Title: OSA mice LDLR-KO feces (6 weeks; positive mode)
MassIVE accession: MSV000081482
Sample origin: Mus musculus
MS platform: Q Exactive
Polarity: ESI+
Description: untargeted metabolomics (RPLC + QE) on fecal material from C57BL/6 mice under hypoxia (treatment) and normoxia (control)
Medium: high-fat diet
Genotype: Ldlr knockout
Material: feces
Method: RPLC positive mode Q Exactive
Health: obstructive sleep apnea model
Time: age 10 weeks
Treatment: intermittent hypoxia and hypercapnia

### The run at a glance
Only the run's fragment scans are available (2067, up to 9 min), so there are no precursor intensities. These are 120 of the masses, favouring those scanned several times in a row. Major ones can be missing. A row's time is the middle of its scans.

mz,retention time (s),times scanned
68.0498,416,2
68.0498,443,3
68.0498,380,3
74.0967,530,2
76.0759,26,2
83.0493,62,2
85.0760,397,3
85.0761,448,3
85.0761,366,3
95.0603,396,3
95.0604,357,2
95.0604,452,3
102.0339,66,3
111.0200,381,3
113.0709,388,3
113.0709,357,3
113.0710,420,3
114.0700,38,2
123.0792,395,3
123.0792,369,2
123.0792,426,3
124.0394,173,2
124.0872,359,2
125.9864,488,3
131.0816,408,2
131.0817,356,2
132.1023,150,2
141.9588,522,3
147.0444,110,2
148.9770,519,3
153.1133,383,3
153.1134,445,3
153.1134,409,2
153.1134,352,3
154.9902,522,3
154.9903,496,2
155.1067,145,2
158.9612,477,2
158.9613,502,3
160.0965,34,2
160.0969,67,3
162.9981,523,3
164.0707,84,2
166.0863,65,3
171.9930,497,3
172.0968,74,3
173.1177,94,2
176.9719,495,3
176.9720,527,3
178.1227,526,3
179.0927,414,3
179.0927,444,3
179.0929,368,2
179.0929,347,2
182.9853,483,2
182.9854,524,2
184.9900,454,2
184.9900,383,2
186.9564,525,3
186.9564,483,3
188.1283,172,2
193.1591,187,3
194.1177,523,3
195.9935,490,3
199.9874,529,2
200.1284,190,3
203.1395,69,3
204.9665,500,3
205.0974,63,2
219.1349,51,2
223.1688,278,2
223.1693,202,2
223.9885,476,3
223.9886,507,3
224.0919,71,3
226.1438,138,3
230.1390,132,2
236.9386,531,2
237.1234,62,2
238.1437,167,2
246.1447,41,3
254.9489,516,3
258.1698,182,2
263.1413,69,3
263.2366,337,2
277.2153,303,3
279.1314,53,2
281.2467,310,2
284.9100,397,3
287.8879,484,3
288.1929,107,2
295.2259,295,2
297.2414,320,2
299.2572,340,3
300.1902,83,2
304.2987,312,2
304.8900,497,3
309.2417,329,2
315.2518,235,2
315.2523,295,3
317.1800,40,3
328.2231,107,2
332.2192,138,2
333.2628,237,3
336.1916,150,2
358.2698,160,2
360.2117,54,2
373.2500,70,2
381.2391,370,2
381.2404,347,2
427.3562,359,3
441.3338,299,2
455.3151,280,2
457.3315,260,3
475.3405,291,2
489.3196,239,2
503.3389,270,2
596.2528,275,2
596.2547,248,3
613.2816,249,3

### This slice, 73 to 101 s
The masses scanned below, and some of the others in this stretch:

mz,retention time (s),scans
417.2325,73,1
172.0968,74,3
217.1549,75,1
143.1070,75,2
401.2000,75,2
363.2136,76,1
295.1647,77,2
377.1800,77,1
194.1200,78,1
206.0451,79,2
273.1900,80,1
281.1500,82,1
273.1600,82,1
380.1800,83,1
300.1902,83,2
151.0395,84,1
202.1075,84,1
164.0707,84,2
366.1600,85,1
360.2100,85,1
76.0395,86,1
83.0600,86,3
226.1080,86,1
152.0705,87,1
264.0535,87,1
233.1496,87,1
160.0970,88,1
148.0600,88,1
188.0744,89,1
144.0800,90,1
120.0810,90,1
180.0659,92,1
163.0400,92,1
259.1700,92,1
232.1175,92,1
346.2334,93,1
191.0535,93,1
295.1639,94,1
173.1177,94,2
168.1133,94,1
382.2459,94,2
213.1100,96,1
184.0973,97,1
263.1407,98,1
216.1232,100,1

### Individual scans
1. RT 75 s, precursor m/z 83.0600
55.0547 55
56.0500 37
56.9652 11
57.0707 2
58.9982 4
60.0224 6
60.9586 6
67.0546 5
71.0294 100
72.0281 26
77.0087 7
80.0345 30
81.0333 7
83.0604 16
C4H7N2+; most likely C4H6N2 as [M+H]+. No structure assigned. Much of the strong signal is not assigned to this ion.

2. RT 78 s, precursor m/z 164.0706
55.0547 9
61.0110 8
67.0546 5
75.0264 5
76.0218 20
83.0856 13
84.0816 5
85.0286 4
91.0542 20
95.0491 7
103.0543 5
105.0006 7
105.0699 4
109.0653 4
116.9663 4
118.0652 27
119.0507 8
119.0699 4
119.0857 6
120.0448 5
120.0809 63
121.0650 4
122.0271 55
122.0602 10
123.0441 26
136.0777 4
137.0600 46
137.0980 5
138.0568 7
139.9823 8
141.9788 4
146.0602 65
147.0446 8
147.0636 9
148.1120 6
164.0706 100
Ion formula C9H10NO2+; adduct and structure open. Estimated probability 0.98.
Annotated peaks:
164.0706 precursor
147.0446 C9H7O2+
146.0602 C9H8NO+
137.0600 C8H9O2+
123.0441 C7H7O2+
122.0602 C7H8NO+
121.0650 C8H9O+
120.0809 C8H10N+
120.0448 C7H6NO+
118.0652 C8H8N+
109.0653 C7H9O+
105.0699 C8H9+
103.0543 C8H7+
95.0491 C6H7O+
91.0542 C7H7+
85.0286 C4H5O2+
67.0546 C5H7+
55.0547 C4H7+

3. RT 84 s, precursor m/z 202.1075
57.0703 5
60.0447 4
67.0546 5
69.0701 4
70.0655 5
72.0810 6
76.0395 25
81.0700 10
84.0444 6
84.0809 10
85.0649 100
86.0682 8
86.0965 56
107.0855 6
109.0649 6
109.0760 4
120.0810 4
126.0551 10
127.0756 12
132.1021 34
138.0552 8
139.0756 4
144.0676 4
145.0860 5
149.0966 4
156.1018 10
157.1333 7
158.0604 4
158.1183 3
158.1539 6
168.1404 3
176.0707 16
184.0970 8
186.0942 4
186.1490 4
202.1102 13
Ion formula C9H16NO4+; adduct and structure open. Estimated probability 1.00. Likely class: Carboxylic acids and derivatives.
Annotated peaks:
184.0970 C9H14NO3+
156.1018 C8H14NO2+
145.0860 C7H13O3+
138.0552 C7H8NO2+
132.1021 C6H14NO2+
127.0756 C7H11O2+
126.0551 C6H8NO2+
109.0649 C7H9O+
107.0855 C8H11+
86.0965 C5H12N+
85.0649 C5H9O+
84.0809 C5H10N+
84.0444 C4H6NO+
81.0700 C6H9+
76.0395 C2H6NO2+
72.0810 C4H10N+
70.0655 C4H8N+
69.0701 C5H9+
67.0546 C5H7+
57.0703 C4H9+

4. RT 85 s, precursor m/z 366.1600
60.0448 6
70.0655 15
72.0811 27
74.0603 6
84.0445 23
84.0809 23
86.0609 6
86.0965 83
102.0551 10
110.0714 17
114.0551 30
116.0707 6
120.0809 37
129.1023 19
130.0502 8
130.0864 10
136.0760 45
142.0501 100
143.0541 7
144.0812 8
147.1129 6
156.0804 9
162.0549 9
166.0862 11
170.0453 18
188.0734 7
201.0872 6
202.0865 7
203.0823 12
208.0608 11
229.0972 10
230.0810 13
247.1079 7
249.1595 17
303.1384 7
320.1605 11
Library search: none. No confident formula. By mass alone: 144.0812 C10H10N+, 142.0501 C6H8NO3+, 130.0502 C5H8NO3+, 120.0809 C8H10N+, 116.0707 C5H10NO2+, 114.0551 C5H8NO2+, 102.0551 C4H8NO2+, 86.0965 C5H12N+, 86.0609 C4H8NO+, 84.0809 C5H10N+, 84.0445 C4H6NO+, 74.0603 C3H8NO+, 72.0811 C4H10N+, 70.0655 C4H8N+, 60.0448 C2H6NO+. Often a marker: 120.0809 (phenylalanine immonium), 86.0965 (leucine or isoleucine immonium), 84.0809 (lysine or pipecolate immonium); isomers are possible.

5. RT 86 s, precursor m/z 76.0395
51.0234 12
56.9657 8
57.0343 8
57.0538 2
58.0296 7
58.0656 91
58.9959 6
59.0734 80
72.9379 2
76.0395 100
Ion formula C2H6NO2+; adduct and structure open. Much of the strong signal is not assigned to this ion.

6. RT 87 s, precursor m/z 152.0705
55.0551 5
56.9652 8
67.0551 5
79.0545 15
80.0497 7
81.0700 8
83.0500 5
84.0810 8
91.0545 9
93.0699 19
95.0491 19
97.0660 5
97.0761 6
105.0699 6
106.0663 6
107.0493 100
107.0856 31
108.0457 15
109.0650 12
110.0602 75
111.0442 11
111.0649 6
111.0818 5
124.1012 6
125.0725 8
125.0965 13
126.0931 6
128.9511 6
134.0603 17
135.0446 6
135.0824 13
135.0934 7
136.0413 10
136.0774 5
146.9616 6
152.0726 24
C8H10NO2+; most likely C8H9NO2 as [M+H]+. No structure assigned. Estimated probability 0.72.
Chance of each structure for C8H9NO2 [M+H]+:
Acetaminophen, CC(=O)Nc1ccc(O)cc1: 23%
1,2,3,6-Tetrahydrophthalimide, O=C1NC(=O)C2CC=CCC12: 11%
2-Acetamidophenol, CC(=O)Nc1ccccc1O: 5%
something else: 61%
Annotated peaks:
135.0446 C8H7O2+
134.0603 C8H8NO+
111.0442 C6H7O2+
110.0602 C6H8NO+
109.0650 C7H9O+
108.0457 C6H6NO+
107.0493 C7H7O+
106.0663 C7H8N+
97.0660 C6H9O+
95.0491 C6H7O+
93.0699 C7H9+
91.0545 C7H7+
83.0500 C5H7O+
81.0700 C6H9+
80.0497 C5H6N+
79.0545 C6H7+
67.0551 C5H7+
55.0551 C4H7+

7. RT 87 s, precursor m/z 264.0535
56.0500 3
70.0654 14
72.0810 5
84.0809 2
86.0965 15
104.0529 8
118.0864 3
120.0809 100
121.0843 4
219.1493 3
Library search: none. Formula candidates: C9H14NO6S+, score 0.75. If right, neutral C9H13NO6S, [M+H]+. Under C9H14NO6S+: assigned ions: 120.0809 C8H10N+, 104.0529 C4H10NS+, 86.0965 C5H12N+, 72.0810 C4H10N+, 70.0654 C4H8N+.

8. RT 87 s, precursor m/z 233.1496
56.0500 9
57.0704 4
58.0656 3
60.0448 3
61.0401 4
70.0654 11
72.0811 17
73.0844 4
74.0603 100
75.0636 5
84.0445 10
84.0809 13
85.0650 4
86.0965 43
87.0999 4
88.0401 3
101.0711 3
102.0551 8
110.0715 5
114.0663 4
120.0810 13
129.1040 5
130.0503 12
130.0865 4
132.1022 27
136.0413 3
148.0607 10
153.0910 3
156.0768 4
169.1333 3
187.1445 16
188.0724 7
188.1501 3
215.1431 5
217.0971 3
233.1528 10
Ion formula C10H21N2O4+; adduct and structure open. Estimated probability 1.00. Likely class: Carboxylic acids and derivatives.
Annotated peaks:
187.1445 C9H19N2O2+
148.0607 C5H10NO4+
132.1022 C6H14NO2+
130.0865 C6H12NO2+
130.0503 C5H8NO3+
120.0810 C8H10N+
102.0551 C4H8NO2+
86.0965 C5H12N+
84.0809 C5H10N+
84.0445 C4H6NO+
74.0603 C3H8NO+
72.0811 C4H10N+
70.0654 C4H8N+
56.0500 C3H6N+

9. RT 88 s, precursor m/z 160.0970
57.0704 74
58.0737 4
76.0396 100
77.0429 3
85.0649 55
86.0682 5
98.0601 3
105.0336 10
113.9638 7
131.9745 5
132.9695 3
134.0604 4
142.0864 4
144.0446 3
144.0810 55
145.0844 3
C7H14NO3+; most likely C7H13NO3 as [M+H]+. No structure assigned. Estimated probability 0.98. Likely class: Carboxylic acids and derivatives.
Chance of each structure for C7H13NO3 [M+H]+:
Gly-C5:0, CCCCC(=O)NCC(=O)O: 13%
Isovalerylglycine, CC(C)CC(=O)NCC(=O)O: 7%
something else: 80%
Annotated peaks:
85.0649 C5H9O+
76.0396 C2H6NO2+
57.0704 C4H9+

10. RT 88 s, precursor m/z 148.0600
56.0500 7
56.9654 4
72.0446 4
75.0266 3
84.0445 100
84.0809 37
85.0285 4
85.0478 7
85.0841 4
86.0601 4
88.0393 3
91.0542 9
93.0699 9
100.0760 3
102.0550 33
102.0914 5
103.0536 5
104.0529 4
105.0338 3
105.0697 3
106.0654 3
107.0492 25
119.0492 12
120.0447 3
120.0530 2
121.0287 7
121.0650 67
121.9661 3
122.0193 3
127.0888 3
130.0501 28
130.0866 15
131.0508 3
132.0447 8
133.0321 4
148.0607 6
Ion formula C5H10NO4+; adduct and structure open. Estimated probability 1.00. Likely class: Carboxylic acids and derivatives. May be an in-source fragment.
Annotated peaks:
148.0607 precursor
130.0501 C5H8NO3+
102.0550 C4H8NO2+
84.0445 C4H6NO+
56.0500 C3H6N+

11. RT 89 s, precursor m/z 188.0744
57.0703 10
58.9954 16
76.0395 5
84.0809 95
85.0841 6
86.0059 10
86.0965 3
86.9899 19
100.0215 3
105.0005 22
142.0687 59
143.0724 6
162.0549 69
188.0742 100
C8H14NO2S+; most likely C8H13NO2S as [M+H]+. No structure assigned. Estimated probability 0.90. Likely class: Carboxylic acids and derivatives.
Annotated peaks:
188.0742 precursor
142.0687 C7H12NS+
105.0005 C3H5O2S+
86.9899 C3H3OS+
86.0059 C3H4NS+
84.0809 C5H10N+
76.0395 C2H6NO2+
58.9954 C2H3S+
57.0703 C4H9+

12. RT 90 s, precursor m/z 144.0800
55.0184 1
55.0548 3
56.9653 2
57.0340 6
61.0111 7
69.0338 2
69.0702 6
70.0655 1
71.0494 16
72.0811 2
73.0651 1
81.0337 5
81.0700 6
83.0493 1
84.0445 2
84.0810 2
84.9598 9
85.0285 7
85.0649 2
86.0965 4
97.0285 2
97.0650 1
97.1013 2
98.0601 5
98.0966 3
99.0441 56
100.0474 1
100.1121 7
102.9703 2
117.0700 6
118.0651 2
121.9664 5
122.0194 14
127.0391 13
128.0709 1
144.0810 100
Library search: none. No confident formula. Mass differences fit HCN to 117.0700. By mass alone: 117.0700 C9H9+, 85.0285 C4H5O2+, 81.0700 C6H9+, 69.0702 C5H9+, 55.0548 C4H7+.

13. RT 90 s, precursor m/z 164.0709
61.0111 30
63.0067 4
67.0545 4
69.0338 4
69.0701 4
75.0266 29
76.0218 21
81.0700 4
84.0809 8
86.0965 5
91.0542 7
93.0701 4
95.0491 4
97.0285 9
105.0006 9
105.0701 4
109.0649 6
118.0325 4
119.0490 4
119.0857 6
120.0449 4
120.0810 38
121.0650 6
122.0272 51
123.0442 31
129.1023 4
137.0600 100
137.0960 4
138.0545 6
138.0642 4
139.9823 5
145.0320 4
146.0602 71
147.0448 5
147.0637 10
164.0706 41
Ion formula C9H10NO2+; adduct and structure open. Estimated probability 0.97.
Annotated peaks:
164.0706 precursor
147.0448 C9H7O2+
146.0602 C9H8NO+
138.0545 C7H8NO2+
137.0600 C8H9O2+
123.0442 C7H7O2+
121.0650 C8H9O+
120.0810 C8H10N+
120.0449 C7H6NO+
119.0490 C8H7O+
109.0649 C7H9O+
97.0285 C5H5O2+
95.0491 C6H7O+
91.0542 C7H7+
81.0700 C6H9+
69.0338 C4H5O+

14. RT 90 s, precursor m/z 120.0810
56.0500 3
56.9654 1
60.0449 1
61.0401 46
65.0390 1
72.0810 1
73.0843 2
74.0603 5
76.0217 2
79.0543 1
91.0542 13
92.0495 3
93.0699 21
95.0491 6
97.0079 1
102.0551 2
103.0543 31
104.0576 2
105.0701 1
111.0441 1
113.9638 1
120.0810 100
Ion formula C8H10N+; adduct and structure open. Estimated probability 1.00.
Annotated peaks:
120.0810 precursor
103.0543 C8H7+
93.0699 C7H9+
92.0495 C6H6N+
91.0542 C7H7+
56.0500 C3H6N+

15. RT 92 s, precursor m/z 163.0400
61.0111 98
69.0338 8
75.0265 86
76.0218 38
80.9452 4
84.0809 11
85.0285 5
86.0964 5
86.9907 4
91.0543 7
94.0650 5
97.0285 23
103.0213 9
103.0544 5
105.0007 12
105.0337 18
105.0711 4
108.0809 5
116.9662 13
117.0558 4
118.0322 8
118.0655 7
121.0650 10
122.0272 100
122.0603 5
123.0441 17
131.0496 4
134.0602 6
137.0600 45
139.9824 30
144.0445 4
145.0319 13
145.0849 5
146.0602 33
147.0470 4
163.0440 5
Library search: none. No confident formula. By mass alone: 91.0543 C7H7+, 84.0809 C5H10N+.

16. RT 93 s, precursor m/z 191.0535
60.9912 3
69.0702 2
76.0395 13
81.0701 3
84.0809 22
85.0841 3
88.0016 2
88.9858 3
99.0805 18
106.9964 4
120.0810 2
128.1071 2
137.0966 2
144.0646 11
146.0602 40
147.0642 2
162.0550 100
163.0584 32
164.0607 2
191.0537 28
Tentatively Kynurenic acid, O=C(O)c1cc(=O)c2ccccc2[nH]1 (C10H7NO3, [M+H]+). What was isolated is the M+1 isotope of that ion. Estimated probability 0.69.

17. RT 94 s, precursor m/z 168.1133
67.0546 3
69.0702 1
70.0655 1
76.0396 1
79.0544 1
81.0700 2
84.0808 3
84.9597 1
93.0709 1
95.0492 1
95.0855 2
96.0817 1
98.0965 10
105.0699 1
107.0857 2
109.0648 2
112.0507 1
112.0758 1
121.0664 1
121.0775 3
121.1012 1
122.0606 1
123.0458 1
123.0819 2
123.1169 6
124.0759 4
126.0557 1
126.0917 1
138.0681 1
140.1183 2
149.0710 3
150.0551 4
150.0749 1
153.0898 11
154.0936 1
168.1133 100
C8H14N3O+; most likely C8H13N3O as [M+H]+. No structure assigned. Estimated probability 0.80.
Annotated peaks:
168.1133 precursor
140.1183 C7H14N3+
126.0917 C7H12NO+
124.0759 C7H10NO+
122.0606 C7H8NO+
112.0758 C6H10NO+
112.0507 C4H6N3O+
109.0648 C7H9O+
98.0965 C6H12N+
96.0817 C6H10N+
95.0855 C7H11+
95.0492 C6H7O+
93.0709 C7H9+
84.0808 C5H10N+
81.0700 C6H9+
79.0544 C6H7+
70.0655 C4H8N+
69.0702 C5H9+
67.0546 C5H7+

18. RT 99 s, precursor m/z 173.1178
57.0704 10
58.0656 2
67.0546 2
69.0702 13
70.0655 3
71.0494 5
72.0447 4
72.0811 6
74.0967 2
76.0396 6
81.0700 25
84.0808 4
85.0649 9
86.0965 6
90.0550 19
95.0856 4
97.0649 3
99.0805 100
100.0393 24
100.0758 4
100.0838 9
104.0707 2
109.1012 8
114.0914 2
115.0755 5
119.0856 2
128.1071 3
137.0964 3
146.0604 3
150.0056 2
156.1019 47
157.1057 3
Ion formula C9H17O3+; adduct and structure open. Estimated probability 0.99.
Annotated peaks:
115.0755 C6H11O2+
109.1012 C8H13+
99.0805 C6H11O+
95.0856 C7H11+
85.0649 C5H9O+
81.0700 C6H9+
71.0494 C4H7O+
69.0702 C5H9+
57.0704 C4H9+

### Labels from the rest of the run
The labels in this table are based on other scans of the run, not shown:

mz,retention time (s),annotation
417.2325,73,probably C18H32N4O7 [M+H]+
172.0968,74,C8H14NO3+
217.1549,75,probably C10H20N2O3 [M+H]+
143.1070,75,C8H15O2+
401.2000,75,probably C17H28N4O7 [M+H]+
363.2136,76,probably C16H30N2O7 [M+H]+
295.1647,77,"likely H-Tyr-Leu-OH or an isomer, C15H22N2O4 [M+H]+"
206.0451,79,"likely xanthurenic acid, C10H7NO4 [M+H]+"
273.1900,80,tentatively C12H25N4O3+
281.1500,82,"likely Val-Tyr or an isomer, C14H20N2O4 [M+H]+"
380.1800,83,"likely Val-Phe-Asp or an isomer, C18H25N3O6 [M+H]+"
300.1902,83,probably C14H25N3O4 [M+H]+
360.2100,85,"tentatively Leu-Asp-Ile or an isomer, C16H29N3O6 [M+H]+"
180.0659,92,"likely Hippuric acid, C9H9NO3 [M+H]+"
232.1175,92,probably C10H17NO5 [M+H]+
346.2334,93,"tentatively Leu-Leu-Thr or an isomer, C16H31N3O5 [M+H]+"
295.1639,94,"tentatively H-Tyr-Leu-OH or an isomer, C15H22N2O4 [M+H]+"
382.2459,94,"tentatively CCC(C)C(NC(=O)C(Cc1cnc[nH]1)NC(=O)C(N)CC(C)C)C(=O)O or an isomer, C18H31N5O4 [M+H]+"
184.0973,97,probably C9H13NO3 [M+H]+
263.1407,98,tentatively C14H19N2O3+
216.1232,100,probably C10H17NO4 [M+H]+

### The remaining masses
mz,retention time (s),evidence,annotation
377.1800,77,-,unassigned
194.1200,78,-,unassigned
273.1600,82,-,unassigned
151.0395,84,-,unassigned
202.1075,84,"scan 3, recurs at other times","C9H16NO4+ (perhaps background, or a peak's tail)"
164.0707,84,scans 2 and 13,C9H10NO2+
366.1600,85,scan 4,unassigned
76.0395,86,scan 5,probably C2H6NO2+ (the spectrum may be mixed)
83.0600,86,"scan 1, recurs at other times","probably C4H6N2 [M+H]+ (the spectrum may be mixed) (perhaps background, or a peak's tail)"
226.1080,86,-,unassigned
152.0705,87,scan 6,probably C8H9NO2 [M+H]+
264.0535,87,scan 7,unassigned
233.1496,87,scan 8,C10H21N2O4+
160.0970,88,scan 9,probably C7H13NO3 [M+H]+
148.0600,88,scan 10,C5H10NO4+
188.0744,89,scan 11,probably C8H13NO2S [M+H]+
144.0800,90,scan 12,unassigned
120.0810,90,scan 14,C8H10N+
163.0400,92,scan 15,unassigned
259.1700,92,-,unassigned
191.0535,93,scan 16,perhaps an isotope peak of C10H8NO3+
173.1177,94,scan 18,C9H17O3+
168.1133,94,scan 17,probably C8H13N3O [M+H]+
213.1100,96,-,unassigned